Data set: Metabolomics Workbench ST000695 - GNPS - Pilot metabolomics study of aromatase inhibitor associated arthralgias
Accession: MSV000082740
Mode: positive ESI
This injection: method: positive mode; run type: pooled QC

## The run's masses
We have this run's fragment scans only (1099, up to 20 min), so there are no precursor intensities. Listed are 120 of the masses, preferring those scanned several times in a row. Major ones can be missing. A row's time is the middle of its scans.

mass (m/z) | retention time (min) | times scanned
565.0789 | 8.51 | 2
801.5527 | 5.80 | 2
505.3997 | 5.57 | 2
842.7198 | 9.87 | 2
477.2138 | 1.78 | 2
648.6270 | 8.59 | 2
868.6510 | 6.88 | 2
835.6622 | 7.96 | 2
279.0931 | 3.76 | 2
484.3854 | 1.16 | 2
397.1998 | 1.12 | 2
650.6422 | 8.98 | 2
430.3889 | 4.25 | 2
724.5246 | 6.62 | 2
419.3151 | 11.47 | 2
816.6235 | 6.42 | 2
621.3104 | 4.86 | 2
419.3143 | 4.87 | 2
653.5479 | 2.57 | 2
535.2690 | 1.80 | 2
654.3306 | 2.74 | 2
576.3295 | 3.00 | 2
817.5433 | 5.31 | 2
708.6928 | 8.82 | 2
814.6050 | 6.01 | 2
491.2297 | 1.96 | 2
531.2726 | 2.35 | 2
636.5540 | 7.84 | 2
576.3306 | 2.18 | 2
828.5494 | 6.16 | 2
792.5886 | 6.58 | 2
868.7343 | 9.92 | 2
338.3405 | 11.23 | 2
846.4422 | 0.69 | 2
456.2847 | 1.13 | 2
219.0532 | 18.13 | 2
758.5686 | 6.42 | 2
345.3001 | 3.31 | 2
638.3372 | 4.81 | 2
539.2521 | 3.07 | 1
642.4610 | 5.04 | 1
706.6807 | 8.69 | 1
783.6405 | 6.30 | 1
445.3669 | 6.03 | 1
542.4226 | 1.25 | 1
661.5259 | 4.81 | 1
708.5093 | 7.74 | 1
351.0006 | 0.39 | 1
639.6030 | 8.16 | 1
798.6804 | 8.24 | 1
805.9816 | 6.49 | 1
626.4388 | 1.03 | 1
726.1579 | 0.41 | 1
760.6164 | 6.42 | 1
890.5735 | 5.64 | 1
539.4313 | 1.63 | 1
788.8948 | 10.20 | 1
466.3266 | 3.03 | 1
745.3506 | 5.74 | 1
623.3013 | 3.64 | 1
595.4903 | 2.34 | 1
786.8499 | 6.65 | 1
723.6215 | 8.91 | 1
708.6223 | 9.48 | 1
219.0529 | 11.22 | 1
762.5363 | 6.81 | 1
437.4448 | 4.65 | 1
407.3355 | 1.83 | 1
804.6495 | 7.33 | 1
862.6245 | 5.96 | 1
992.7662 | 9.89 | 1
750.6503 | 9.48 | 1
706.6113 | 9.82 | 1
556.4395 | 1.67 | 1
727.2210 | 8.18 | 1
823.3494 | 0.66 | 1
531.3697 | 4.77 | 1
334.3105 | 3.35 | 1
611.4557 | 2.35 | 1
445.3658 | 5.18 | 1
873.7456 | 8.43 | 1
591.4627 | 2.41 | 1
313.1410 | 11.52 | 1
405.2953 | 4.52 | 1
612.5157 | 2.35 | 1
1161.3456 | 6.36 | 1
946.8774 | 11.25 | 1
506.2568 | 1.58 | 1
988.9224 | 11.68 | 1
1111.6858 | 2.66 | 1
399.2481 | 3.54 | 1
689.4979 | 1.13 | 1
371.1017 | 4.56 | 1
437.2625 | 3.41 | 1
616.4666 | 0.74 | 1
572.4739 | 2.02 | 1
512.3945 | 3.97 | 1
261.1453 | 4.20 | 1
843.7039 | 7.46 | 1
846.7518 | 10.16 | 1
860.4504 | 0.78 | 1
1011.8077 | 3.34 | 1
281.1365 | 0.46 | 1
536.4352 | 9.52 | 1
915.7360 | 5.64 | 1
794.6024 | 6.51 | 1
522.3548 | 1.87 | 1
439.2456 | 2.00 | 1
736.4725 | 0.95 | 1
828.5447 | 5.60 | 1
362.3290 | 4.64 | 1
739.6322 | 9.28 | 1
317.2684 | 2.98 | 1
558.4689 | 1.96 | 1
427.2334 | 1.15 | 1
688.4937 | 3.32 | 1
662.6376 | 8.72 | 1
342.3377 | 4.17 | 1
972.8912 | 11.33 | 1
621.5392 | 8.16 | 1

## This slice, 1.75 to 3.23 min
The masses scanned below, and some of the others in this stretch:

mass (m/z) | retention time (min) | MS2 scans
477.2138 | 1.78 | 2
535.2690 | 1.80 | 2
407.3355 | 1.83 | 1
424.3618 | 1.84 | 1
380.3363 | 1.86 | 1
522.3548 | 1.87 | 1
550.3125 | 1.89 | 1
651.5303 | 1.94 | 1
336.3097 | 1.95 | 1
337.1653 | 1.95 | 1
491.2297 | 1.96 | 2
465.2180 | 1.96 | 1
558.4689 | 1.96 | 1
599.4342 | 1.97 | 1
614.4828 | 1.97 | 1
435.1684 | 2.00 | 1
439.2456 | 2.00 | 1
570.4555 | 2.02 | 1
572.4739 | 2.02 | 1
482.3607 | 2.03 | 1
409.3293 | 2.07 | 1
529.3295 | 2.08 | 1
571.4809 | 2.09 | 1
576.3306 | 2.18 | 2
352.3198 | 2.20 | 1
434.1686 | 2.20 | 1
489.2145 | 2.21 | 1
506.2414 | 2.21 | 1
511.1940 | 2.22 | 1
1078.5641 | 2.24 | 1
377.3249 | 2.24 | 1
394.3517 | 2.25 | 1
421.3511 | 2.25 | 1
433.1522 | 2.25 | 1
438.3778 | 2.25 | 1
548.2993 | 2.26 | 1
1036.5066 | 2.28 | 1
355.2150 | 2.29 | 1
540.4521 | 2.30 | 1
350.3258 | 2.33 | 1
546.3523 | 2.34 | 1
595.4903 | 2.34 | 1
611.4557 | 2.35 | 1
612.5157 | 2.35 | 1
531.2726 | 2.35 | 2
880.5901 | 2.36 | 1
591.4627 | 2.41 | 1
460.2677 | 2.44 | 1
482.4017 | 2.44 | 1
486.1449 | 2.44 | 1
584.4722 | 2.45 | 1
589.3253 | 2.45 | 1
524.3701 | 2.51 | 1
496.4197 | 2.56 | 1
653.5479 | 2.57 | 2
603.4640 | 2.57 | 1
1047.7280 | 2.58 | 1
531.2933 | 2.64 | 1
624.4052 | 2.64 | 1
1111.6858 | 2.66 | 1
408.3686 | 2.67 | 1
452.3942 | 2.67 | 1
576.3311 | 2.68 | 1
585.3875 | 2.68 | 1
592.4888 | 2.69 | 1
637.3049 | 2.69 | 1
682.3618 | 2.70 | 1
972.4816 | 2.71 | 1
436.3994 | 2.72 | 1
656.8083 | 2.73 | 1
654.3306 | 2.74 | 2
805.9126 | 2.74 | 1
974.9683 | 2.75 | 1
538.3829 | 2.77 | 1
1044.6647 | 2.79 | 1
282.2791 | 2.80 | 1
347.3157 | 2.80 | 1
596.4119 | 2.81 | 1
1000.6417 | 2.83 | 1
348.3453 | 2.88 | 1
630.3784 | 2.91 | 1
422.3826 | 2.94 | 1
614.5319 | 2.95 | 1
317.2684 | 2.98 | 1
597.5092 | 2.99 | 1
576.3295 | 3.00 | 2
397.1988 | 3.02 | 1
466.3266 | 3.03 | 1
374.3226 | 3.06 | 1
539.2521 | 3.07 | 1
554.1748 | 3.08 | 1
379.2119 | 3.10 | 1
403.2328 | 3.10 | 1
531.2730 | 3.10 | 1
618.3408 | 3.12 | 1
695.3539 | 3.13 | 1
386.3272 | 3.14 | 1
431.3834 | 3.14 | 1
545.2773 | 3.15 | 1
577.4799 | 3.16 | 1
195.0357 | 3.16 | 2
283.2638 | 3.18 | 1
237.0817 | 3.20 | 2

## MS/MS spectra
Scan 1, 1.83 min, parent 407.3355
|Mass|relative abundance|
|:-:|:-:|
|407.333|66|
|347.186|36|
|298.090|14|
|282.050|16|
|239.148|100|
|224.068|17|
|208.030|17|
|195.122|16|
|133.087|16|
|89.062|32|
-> Fragments with one fitting formula: 133.087 C6H13O3+. Possible markers: 133.087 (polyethylene glycol unit).

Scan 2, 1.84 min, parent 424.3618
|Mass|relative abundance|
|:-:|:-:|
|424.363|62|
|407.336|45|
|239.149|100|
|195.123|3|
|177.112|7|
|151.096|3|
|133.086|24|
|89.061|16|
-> Likely Laureth-5, CCCCCCCCCCCCOCCOCCOCCOCCOCCO or a close isomer (C22H46O6, [M+NH4]+). Likely class: Organooxygen compounds.
Annotated peaks:
  239.149 = C10H23O6+ (C12H27N lost)
  407.336 = C22H47O6+ (NH3 lost)
  424.363 = C22H50NO6+ (precursor)

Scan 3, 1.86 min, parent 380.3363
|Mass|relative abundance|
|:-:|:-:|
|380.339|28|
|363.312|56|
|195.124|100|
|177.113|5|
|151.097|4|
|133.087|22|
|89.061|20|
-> Likely 3,6,9,12-Tetraoxatetracosan-1-ol, CCCCCCCCCCCCOCCOCCOCCOCCO or a close isomer (C20H42O5, [M+NH4]+). Likely class: Organooxygen compounds.
Annotated peaks:
  151.097 = C6H15O4+
  195.124 = C8H19O5+ (C12H27N lost)
  363.312 = C20H43O5+ (NH3 lost)
  380.339 = C20H46NO5+ (precursor)

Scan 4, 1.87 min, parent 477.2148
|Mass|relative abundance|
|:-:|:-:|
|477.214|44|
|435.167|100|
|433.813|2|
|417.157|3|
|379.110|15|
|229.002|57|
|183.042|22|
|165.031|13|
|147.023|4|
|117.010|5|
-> Ion formula probably C22H39O7P2+.

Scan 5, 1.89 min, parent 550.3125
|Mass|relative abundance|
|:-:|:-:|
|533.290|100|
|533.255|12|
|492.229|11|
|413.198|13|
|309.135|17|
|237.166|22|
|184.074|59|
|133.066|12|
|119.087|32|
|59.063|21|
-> Precursor loses NH3 to 533.290. Fragments with one fitting formula: 119.087 C9H11+.

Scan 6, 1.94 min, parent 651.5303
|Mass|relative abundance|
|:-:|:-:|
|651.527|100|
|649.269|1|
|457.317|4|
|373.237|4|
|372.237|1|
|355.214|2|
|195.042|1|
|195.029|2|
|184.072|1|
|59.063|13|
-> Ion formula probably C38H71N2O6+. Another ion of the same compound would help confirm this.

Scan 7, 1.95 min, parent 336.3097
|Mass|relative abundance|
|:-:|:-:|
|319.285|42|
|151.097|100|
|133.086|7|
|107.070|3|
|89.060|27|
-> Likely Triethylene Glycol Monododecyl Ether, CCCCCCCCCCCCOCCOCCOCCO or a close isomer (C18H38O4, [M+NH4]+). Likely class: Organooxygen compounds.
Annotated peaks:
  151.097 = C6H15O4+ (C12H27N lost)
  319.285 = C18H39O4+ (NH3 lost)

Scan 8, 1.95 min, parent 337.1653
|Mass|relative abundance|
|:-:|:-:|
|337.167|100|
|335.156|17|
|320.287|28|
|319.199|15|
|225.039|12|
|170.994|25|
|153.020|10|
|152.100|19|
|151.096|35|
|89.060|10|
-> Fragments with one fitting formula: 89.060 C4H9O2+. Possible markers: 89.060 (polyethylene glycol unit).

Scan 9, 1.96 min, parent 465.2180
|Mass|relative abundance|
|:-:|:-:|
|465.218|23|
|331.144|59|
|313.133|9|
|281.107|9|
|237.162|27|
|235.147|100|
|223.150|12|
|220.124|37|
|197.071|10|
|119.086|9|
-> Fragments with one fitting formula: 119.086 C9H11+. Candidate ion formulas, none certain: C27H33N2O3S+, score 0.09.

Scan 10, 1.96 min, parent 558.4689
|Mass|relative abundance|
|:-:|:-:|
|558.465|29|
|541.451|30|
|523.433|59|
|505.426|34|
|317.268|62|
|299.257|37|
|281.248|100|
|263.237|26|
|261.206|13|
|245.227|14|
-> Ion formula probably C32H64NO6+.
Annotated peaks:
  245.227 = C18H29+
  261.206 = C14H29O4+
  263.237 = C18H31O+
  281.248 = C18H33O2+
  299.257 = C18H35O3+
  317.268 = C18H37O4+
  505.426 = C32H57O4+ (2 H2O + NH3 lost)
  523.433 = C32H59O5+ (H2O + NH3 lost)
  541.451 = C32H61O6+ (NH3 lost)

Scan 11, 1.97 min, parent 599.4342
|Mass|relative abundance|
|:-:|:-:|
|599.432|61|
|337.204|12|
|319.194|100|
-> Candidate ion formulas, none certain: C34H63O6S+, score 0.15.

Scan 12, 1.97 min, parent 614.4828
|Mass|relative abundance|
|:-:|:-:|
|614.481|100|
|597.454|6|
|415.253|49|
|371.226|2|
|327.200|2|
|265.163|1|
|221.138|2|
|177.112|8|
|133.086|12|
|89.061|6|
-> C31H68NO10+; most likely C31H64O10 as [M+NH4]+. No structure assigned.
Chance of each structure for C31H64O10 [M+NH4]+:
  CCCCCCCCCCCCCOCCOCCOCCOCCOCCOCCOCCOCCOCCO, p=5%
  CCCCCCCC(CCCCC)OCCOCCOCCOCCOCCOCCOCCOCCOCCO, p=5%
  CCCCCCCCCCCC(C)OCCOCCOCCOCCOCCOCCOCCOCCOCCO (in silico), p=3%
  other, p=87%
Annotated peaks:
  89.061 = C4H9O2+
  133.086 = C6H13O3+
  177.112 = C8H17O4+
  221.138 = C10H21O5+
  371.226 = C16H35O9+
  415.253 = C18H39O10+ (C13H29N lost)
  597.454 = C31H65O10+ (NH3 lost)
  614.481 = C31H68NO10+ (precursor)

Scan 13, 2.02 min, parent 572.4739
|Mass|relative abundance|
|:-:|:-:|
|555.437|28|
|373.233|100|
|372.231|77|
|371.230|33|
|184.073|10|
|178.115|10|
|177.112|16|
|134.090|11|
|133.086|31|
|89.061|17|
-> Fragments with one fitting formula: 89.061 C4H9O2+. Possible markers: 89.061 (polyethylene glycol unit).

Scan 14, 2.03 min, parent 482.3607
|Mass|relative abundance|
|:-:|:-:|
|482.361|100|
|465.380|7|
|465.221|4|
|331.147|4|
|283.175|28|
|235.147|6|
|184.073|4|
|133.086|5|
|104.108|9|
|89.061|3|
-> C24H53NO6P+; most likely C24H52NO6P as [M+H]+. No structure assigned.

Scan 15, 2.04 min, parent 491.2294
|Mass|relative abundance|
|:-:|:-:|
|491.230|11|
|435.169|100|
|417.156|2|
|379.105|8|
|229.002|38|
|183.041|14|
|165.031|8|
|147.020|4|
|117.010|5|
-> Ion formula probably C23H41O7P2+. Likely class: Benzene and substituted derivatives.
Annotated peaks:
  165.031 = C5H10O4P+
  229.002 = C5H11O6P2+
  379.105 = C15H25O7P2+ (C8H16 lost)
  435.169 = C19H33O7P2+ (C4H8 lost)
  491.230 = C23H41O7P2+ (precursor)

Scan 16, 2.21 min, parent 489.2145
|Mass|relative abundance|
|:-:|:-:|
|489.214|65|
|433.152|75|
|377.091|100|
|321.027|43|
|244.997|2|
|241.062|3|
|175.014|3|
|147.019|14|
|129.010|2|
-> Ion formula probably C23H39O7P2+. Another ion of the same compound would help confirm this.
Annotated peaks:
  321.027 = C11H15O7P2+ (C12H24 lost)
  377.091 = C15H23O7P2+ (C8H16 lost)
  433.152 = C19H31O7P2+ (C4H8 lost)
  489.214 = C23H39O7P2+ (precursor)

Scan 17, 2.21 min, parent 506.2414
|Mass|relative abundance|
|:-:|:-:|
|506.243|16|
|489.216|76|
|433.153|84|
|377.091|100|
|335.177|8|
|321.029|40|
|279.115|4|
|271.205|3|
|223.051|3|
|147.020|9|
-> C23H42NO7P2+; most likely C23H38O7P2 as [M+NH4]+. No structure assigned.
Chance of each structure for C23H38O7P2 [M+NH4]+:
  CC(C)(C)c1cc(C(C)(C)C)c(OP2OCC3(CO2)COP(=O)(O)OC3)c(C(C)(C)C)c1 (in silico), p=18%
  other, p=82%
Annotated peaks:
  147.020 = C5H8O3P+
  321.029 = C11H15O7P2+ (C12H27N lost)
  377.091 = C15H23O7P2+ (C8H19N lost)
  433.153 = C19H31O7P2+ (C4H11N lost)
  489.216 = C23H39O7P2+ (NH3 lost)
  506.243 = C23H42NO7P2+ (precursor)

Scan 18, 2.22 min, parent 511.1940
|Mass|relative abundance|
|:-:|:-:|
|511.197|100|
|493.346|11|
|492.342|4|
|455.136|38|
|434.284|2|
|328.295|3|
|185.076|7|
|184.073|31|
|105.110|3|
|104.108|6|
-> Comes out with scan 17, and the two masses fit one molecule, C23H38O7P2, as [M+NH4]+ there and [M+Na]+ here. Going by this scan only: Precursor loses C4H8 to 455.136. Fragments with one fitting formula: 104.108 C5H14NO+. Possible markers: 104.108 (choline).

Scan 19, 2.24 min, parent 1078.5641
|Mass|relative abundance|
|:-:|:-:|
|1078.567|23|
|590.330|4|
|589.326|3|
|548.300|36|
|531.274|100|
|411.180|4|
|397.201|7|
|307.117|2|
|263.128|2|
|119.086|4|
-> Ion formula probably C66H80NO12+. Another ion of the same compound would help confirm this. Some main peaks are unassigned, so the spectrum may be mixed.

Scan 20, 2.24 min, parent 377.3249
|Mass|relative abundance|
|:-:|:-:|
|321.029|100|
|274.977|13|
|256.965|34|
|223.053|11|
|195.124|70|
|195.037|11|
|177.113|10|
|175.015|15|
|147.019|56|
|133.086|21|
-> Ion formula probably C21H45O5+.

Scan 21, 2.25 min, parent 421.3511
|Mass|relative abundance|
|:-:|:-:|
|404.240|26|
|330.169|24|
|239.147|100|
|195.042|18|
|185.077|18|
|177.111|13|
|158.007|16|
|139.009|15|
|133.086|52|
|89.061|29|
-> C23H49O6+; most likely C23H48O6 as [M+H]+. No structure assigned.

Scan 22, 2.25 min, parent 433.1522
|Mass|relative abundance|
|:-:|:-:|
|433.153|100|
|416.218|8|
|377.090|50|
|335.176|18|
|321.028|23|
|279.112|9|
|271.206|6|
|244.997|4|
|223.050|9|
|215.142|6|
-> Ion formula probably C24H27NaO4P+. Another ion of the same compound would help confirm this.
Annotated peaks:
  223.050 = C9H13NaO3P+
  244.997 = C10H7NaO4P+ (C14H20 lost)
  279.112 = C13H21NaO3P+ (C11H6O lost)
  321.028 = C16H11NaO4P+ (C8H16 lost)
  377.090 = C20H19NaO4P+ (C4H8 lost)
  433.153 = C24H27NaO4P+ (precursor)

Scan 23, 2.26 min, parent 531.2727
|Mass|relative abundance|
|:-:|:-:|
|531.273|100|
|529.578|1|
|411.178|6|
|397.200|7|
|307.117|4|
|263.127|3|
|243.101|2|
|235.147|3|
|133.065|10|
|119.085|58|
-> Ion formula probably C33H39O6+. Another ion of the same compound would help confirm this.
Annotated peaks:
  119.085 = C9H11+
  133.065 = C9H9O+
  235.147 = C18H19+
  263.127 = C15H19O4+
  307.117 = C16H19O6+
  397.200 = C24H29O5+ (C9H10O lost)
  411.178 = C24H27O6+ (C9H12 lost)
  531.273 = C33H39O6+ (precursor)

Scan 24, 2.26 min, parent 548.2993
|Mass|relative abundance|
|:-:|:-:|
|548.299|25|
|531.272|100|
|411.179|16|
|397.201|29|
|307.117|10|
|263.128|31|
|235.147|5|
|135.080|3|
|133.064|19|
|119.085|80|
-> C33H42NO6+; most likely C33H38O6 as [M+NH4]+. No structure assigned.
Annotated peaks:
  119.085 = C9H11+
  133.064 = C9H9O+
  235.147 = C18H19+
  263.128 = C15H19O4+
  307.117 = C16H19O6+
  397.201 = C24H29O5+ (C9H13NO lost)
  411.179 = C24H27O6+ (C9H15N lost)
  531.272 = C33H39O6+ (NH3 lost)
  548.299 = C33H42NO6+ (precursor)

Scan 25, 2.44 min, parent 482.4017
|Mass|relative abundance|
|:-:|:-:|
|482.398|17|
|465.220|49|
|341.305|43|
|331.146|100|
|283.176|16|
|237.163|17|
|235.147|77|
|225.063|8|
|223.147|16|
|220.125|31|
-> Ion formula probably C25H56NO7+. Some main peaks are unassigned, so the spectrum may be mixed.

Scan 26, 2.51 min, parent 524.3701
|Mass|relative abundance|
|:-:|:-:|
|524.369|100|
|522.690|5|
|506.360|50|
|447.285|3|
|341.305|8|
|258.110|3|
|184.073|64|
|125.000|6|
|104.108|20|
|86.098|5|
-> LPC 18:0, C26H54NO7P, [M+H]+; lysophosphatidylcholine by its class-specific fragments. Branching and the place of the chain on the backbone are not determined.
Annotated peaks:
  104.108 = C5H14NO+
  125.000 = C2H6O4P+
  184.073 = C5H15NO4P+
  258.110 = C8H21NO6P+
  341.305 = C21H41O3+ (C5H14NO4P lost)
  447.285 = C23H44O6P+
  506.360 = C26H53NO6P+ (H2O lost)
  524.369 = C26H55NO7P+ (precursor)

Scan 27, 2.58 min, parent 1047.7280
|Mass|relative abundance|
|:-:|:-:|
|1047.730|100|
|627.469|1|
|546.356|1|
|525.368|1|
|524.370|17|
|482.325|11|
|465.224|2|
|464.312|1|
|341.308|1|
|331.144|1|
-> Elutes with scan 26, and the two masses fit one molecule, C26H54NO7P, as [M+H]+ there and [2M+H]+ here. That would make the ion C52H109N2O14P2+.

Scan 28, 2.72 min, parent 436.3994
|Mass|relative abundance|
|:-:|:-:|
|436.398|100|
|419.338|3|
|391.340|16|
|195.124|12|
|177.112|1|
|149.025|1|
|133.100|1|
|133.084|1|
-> [M+NH4]+ of C24H50O5; a weak lead is 2-[2-[2-(2-hexadecoxyethoxy)ethoxy]ethoxy]ethanol, CCCCCCCCCCCCCCCCOCCOCCOCCOCCO or something close to it.
Annotated peaks:
  133.100 = C10H13+
  195.124 = C8H19O5+
  391.340 = C22H47O5+ (C2H7N lost)
  436.398 = C24H54NO5+ (precursor)

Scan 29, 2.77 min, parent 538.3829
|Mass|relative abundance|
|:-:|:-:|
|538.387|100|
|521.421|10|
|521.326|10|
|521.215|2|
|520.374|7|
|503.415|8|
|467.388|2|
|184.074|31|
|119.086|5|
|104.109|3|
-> Tentatively the lipid LPC 19:0 (C27H56NO7P, [M+H]+).
Annotated peaks:
  119.086 = C9H11+
  184.074 = C5H15NO4P+
  467.388 = C25H56O5P+ (C2HNO2 lost)
  520.374 = C27H55NO6P+ (H2O lost)
  538.387 = C27H57NO7P+ (precursor)

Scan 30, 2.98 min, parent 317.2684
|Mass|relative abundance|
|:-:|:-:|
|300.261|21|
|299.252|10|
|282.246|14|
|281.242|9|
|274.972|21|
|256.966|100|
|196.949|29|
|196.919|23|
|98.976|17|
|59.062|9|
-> Ion formula probably C18H37O4+. This scan alone may not settle the call. Some main peaks are unassigned, so the spectrum may be mixed.

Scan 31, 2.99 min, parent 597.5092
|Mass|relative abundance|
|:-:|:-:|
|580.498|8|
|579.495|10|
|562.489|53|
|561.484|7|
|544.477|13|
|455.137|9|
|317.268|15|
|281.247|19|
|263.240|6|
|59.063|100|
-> Ion formula probably C36H69O6+. Another ion of the same compound would help confirm this.

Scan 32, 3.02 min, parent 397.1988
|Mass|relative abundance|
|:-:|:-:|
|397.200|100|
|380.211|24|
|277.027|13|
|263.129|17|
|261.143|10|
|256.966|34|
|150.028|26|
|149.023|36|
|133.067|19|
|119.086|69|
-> Fragments with one fitting formula: 119.086 C9H11+.

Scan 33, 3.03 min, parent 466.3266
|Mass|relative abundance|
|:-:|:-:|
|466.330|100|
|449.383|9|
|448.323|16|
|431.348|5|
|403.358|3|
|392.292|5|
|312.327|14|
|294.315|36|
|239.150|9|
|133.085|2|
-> C23H49NO6P+; most likely C23H48NO6P as [M+H]+. No structure assigned. Likely class: Glycerophospholipids.
Chance of each structure for C23H48NO6P [M+H]+:
  CCCCCCCCC=CCCCCCCCCNCCOP(=O)(O)OCC(O)CO (in silico), p=11%
  CCCCCCCCC=CCCCCCCCCC(CN)OP(=O)(O)OCC(O)CO, p=6%
  other, p=83%
Annotated peaks:
  294.315 = C20H40N+ (C3H9O6P lost)
  312.327 = C20H42NO+ (C3H7O5P lost)
  392.292 = C20H43NO4P+ (C3H6O2 lost)
  466.330 = C23H49NO6P+ (precursor)

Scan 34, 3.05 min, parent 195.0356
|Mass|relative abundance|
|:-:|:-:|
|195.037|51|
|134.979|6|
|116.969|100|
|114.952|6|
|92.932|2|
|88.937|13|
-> Reads as inorganic or metal-containing ion.

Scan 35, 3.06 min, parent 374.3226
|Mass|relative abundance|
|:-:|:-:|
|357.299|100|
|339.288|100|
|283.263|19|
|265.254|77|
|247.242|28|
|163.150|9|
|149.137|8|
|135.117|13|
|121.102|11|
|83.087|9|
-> Likely the lipid MG 18:1 (C21H40O4, [M+NH4]+).
Annotated peaks:
  83.087 = C6H11+
  121.102 = C9H13+
  135.117 = C10H15+
  247.242 = C18H31+
  265.254 = C18H33O+
  283.263 = C18H35O2+ (C3H9NO2 lost)
  339.288 = C21H39O3+ (H2O + NH3 lost)
  357.299 = C21H41O4+ (NH3 lost)

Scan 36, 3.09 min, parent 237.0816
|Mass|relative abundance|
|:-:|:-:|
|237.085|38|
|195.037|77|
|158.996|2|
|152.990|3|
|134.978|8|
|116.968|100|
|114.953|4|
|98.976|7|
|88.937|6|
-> Reads as inorganic or metal-containing ion.

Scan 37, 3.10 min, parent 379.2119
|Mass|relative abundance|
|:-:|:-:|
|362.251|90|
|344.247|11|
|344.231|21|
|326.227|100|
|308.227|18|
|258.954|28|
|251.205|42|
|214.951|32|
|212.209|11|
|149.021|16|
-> Unassigned.

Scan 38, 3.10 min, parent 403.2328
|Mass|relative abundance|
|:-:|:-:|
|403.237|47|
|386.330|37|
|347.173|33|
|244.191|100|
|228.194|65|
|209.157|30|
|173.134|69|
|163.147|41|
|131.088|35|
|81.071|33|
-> Precursor loses C4H8 to 347.173. Fragments with one fitting formula: 173.134 C13H17+, 81.071 C6H9+.

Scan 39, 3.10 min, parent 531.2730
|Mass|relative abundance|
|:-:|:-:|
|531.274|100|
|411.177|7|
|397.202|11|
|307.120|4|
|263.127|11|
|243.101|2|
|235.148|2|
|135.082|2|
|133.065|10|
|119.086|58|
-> Ion formula probably C33H39O6+. Another ion of the same compound would help confirm this.
Annotated peaks:
  119.086 = C9H11+
  133.065 = C9H9O+
  263.127 = C15H19O4+
  307.120 = C16H19O6+
  397.202 = C24H29O5+ (C9H10O lost)
  531.274 = C33H39O6+ (precursor)

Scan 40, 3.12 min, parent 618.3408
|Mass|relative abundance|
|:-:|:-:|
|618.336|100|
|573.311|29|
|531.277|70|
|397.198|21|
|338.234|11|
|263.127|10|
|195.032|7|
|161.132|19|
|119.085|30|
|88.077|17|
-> Fragments with one fitting formula: 161.132 C12H17+, 119.085 C9H11+, 88.077 C4H10NO+.

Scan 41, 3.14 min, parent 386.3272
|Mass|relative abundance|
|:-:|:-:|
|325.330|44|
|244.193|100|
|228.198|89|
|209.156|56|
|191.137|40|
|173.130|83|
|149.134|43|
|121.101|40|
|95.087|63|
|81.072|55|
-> Ion formula probably C22H44NO4+. This scan alone may not settle the call. Some main peaks are unassigned, so the spectrum may be mixed.

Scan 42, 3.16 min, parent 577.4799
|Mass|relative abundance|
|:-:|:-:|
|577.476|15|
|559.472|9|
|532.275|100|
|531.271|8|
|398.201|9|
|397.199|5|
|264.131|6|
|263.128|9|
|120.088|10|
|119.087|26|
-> Ion formula probably C36H65O5+. Another ion of the same compound would help confirm this. Some main peaks are unassigned, so the spectrum may be mixed.

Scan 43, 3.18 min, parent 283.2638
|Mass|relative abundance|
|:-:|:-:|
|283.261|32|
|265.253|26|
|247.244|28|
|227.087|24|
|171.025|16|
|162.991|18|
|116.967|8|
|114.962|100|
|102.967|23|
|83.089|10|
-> The ion is C18H35O2+. Some main peaks are unassigned, so the spectrum may be mixed.

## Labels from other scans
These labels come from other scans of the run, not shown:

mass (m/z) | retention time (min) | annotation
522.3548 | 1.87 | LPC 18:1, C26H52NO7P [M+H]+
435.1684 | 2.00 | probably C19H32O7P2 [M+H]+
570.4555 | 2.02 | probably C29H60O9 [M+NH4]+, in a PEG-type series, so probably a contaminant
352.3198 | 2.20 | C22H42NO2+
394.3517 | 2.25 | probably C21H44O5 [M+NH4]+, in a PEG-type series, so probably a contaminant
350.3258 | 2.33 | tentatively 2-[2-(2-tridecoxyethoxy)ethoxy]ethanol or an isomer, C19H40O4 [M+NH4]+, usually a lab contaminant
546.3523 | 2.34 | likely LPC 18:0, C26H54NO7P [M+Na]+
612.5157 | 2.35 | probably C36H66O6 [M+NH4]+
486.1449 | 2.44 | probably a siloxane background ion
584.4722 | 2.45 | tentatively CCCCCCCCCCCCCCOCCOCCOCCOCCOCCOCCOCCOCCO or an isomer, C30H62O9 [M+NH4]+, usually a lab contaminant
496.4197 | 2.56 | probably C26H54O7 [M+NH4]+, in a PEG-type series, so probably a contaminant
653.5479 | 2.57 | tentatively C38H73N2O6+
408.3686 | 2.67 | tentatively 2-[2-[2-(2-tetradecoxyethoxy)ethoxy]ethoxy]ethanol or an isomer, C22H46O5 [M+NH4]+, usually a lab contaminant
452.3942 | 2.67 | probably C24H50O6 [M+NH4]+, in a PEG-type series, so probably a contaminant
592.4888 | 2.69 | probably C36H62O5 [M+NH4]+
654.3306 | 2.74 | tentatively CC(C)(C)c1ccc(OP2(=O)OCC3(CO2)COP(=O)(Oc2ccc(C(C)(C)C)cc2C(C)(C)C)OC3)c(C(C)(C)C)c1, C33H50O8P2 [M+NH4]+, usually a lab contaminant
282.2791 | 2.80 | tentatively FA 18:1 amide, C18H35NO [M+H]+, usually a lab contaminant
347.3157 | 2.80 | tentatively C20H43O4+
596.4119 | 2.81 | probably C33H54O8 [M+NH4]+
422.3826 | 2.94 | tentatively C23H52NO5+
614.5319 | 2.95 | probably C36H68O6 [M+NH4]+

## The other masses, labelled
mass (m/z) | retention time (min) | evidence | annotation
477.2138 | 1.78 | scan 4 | tentatively C22H39O7P2+
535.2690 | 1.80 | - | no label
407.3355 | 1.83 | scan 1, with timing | probably [M+H]+ of the molecule that gives 424.3618 (likely Laureth-5 or an isomer), usually a lab contaminant
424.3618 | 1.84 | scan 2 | likely Laureth-5 or an isomer, C22H46O6 [M+NH4]+, usually a lab contaminant
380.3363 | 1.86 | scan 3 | likely 3,6,9,12-Tetraoxatetracosan-1-ol or an isomer, C20H42O5 [M+NH4]+, usually a lab contaminant
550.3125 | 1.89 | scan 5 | no label
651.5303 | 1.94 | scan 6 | tentatively C38H71N2O6+
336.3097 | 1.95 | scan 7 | likely Triethylene Glycol Monododecyl Ether or an isomer, C18H38O4 [M+NH4]+, usually a lab contaminant
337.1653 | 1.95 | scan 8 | no label
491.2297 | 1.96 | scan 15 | tentatively C23H41O7P2+
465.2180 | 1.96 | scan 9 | no label
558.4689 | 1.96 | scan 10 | tentatively C32H64NO6+
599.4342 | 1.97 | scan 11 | no label
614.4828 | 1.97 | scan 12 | probably C31H64O10 [M+NH4]+, in a PEG-type series, so probably a contaminant
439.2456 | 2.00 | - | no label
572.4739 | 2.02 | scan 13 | no label
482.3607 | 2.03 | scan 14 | probably C24H52NO6P [M+H]+
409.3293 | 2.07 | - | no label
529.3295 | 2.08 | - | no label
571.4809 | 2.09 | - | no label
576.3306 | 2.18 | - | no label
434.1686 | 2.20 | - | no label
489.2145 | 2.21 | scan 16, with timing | probably [M+H]+ of the molecule that gives 506.2414 (C23H38O7P2)
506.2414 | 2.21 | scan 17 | probably C23H38O7P2 [M+NH4]+
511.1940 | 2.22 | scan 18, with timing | probably [M+Na]+ of the molecule that gives 506.2414 (C23H38O7P2)
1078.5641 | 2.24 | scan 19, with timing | probably [2M+NH4]+ of the molecule that gives 548.2993 (C33H38O6)
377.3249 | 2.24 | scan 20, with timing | probably [M+H]+ of the molecule that gives 394.3517 (C21H44O5), in a PEG-type series, so probably a contaminant
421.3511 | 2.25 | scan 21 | probably C23H48O6 [M+H]+
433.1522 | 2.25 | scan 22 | tentatively C24H27NaO4P+
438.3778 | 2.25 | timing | probably [M+NH4]+ of the molecule that gives 421.3511 (C23H48O6)
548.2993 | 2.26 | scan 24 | probably C33H38O6 [M+NH4]+
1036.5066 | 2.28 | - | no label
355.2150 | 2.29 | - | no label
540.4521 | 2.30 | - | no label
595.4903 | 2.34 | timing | probably [M+H]+ of the molecule that gives 612.5157 (C36H66O6)
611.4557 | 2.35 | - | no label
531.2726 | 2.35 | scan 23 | tentatively C33H39O6+
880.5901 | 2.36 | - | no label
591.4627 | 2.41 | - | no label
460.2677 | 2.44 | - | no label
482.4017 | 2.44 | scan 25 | tentatively C25H56NO7+ (the spectrum may be mixed), in a PEG-type series, so probably a contaminant
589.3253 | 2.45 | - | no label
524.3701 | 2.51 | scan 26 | LPC 18:0, C26H54NO7P [M+H]+
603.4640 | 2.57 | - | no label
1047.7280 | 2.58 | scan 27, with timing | probably [2M+H]+ of the molecule that gives 524.3701 (LPC 18:0)
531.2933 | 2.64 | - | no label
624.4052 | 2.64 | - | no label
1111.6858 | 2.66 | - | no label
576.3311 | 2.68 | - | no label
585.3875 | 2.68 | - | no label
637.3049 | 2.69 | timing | probably [M+H]+ of the molecule that gives 654.3306 (C33H50O8P2), usually a lab contaminant
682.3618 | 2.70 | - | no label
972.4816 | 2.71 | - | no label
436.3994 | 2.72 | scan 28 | tentatively 2-[2-[2-(2-hexadecoxyethoxy)ethoxy]ethoxy]ethanol or an isomer, C24H50O5 [M+NH4]+, usually a lab contaminant
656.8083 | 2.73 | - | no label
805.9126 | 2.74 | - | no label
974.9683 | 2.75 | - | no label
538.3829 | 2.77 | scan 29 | tentatively LPC 19:0, C27H56NO7P [M+H]+
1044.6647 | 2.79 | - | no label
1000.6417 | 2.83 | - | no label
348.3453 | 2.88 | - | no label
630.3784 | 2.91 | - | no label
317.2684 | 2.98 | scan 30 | tentatively C18H37O4+ (the spectrum may be mixed)
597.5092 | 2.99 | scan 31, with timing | probably [M+H]+ of the molecule that gives 614.5319 (C36H68O6)
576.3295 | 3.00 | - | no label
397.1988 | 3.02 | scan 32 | no label
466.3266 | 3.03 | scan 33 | probably C23H48NO6P [M+H]+
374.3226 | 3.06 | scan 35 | likely MG 18:1, C21H40O4 [M+NH4]+
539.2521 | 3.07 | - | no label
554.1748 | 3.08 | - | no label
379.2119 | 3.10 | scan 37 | no label
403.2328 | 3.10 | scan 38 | no label
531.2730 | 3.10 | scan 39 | tentatively C33H39O6+
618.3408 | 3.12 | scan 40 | no label
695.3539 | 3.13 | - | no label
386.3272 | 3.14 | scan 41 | tentatively C22H44NO4+ (the spectrum may be mixed)
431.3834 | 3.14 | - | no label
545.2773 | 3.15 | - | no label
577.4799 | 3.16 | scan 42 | tentatively C36H65O5+ (the spectrum may be mixed)
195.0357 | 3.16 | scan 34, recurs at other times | probably an inorganic or metal-containing ion (perhaps background, or a peak's tail)
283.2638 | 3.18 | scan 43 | probably C18H35O2+ (the spectrum may be mixed)
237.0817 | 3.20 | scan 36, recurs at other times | probably an inorganic or metal-containing ion (perhaps background, or a peak's tail)

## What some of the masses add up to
- At 1.84 min, 2 masses probably come from one molecule, likely Laureth-5 or an isomer (C22H46O6), usually a lab contaminant: 424.3618 [M+NH4]+ and 407.3355 [M+H]+.
- At 2.21 min, 3 masses probably come from one molecule, C23H38O7P2: 506.2414 [M+NH4]+, 489.2145 [M+H]+ and 511.1940 [M+Na]+.
- At 2.25 min, 2 masses probably come from one molecule, C21H44O5, in a PEG-type series, so probably a contaminant: 394.3517 [M+NH4]+ and 377.3249 [M+H]+.
- At 2.25 min, 2 masses probably come from one molecule, C23H48O6: 421.3511 [M+H]+ and 438.3778 [M+NH4]+.
- At 2.26 min, 2 masses probably come from one molecule, C33H38O6: 548.2993 [M+NH4]+ and 1078.5641 [2M+NH4]+.
- At 2.35 min, 2 masses probably come from one molecule, C36H66O6: 612.5157 [M+NH4]+ and 595.4903 [M+H]+.
- At 2.51 min, 2 masses probably come from one molecule, LPC 18:0 (C26H54NO7P): 524.3701 [M+H]+ and 1047.7280 [2M+H]+.
- At 2.74 min, 2 masses probably come from one molecule, tentatively CC(C)(C)c1ccc(OP2(=O)OCC3(CO2)COP(=O)(Oc2ccc(C(C)(C)C)cc2C(C)(C)C)OC3)c(C(C)(C)C)c1 (C33H50O8P2), usually a lab contaminant: 654.3306 [M+NH4]+ and 637.3049 [M+H]+.
- At 2.95 min, 2 masses probably come from one molecule, C36H68O6: 614.5319 [M+NH4]+ and 597.5092 [M+H]+.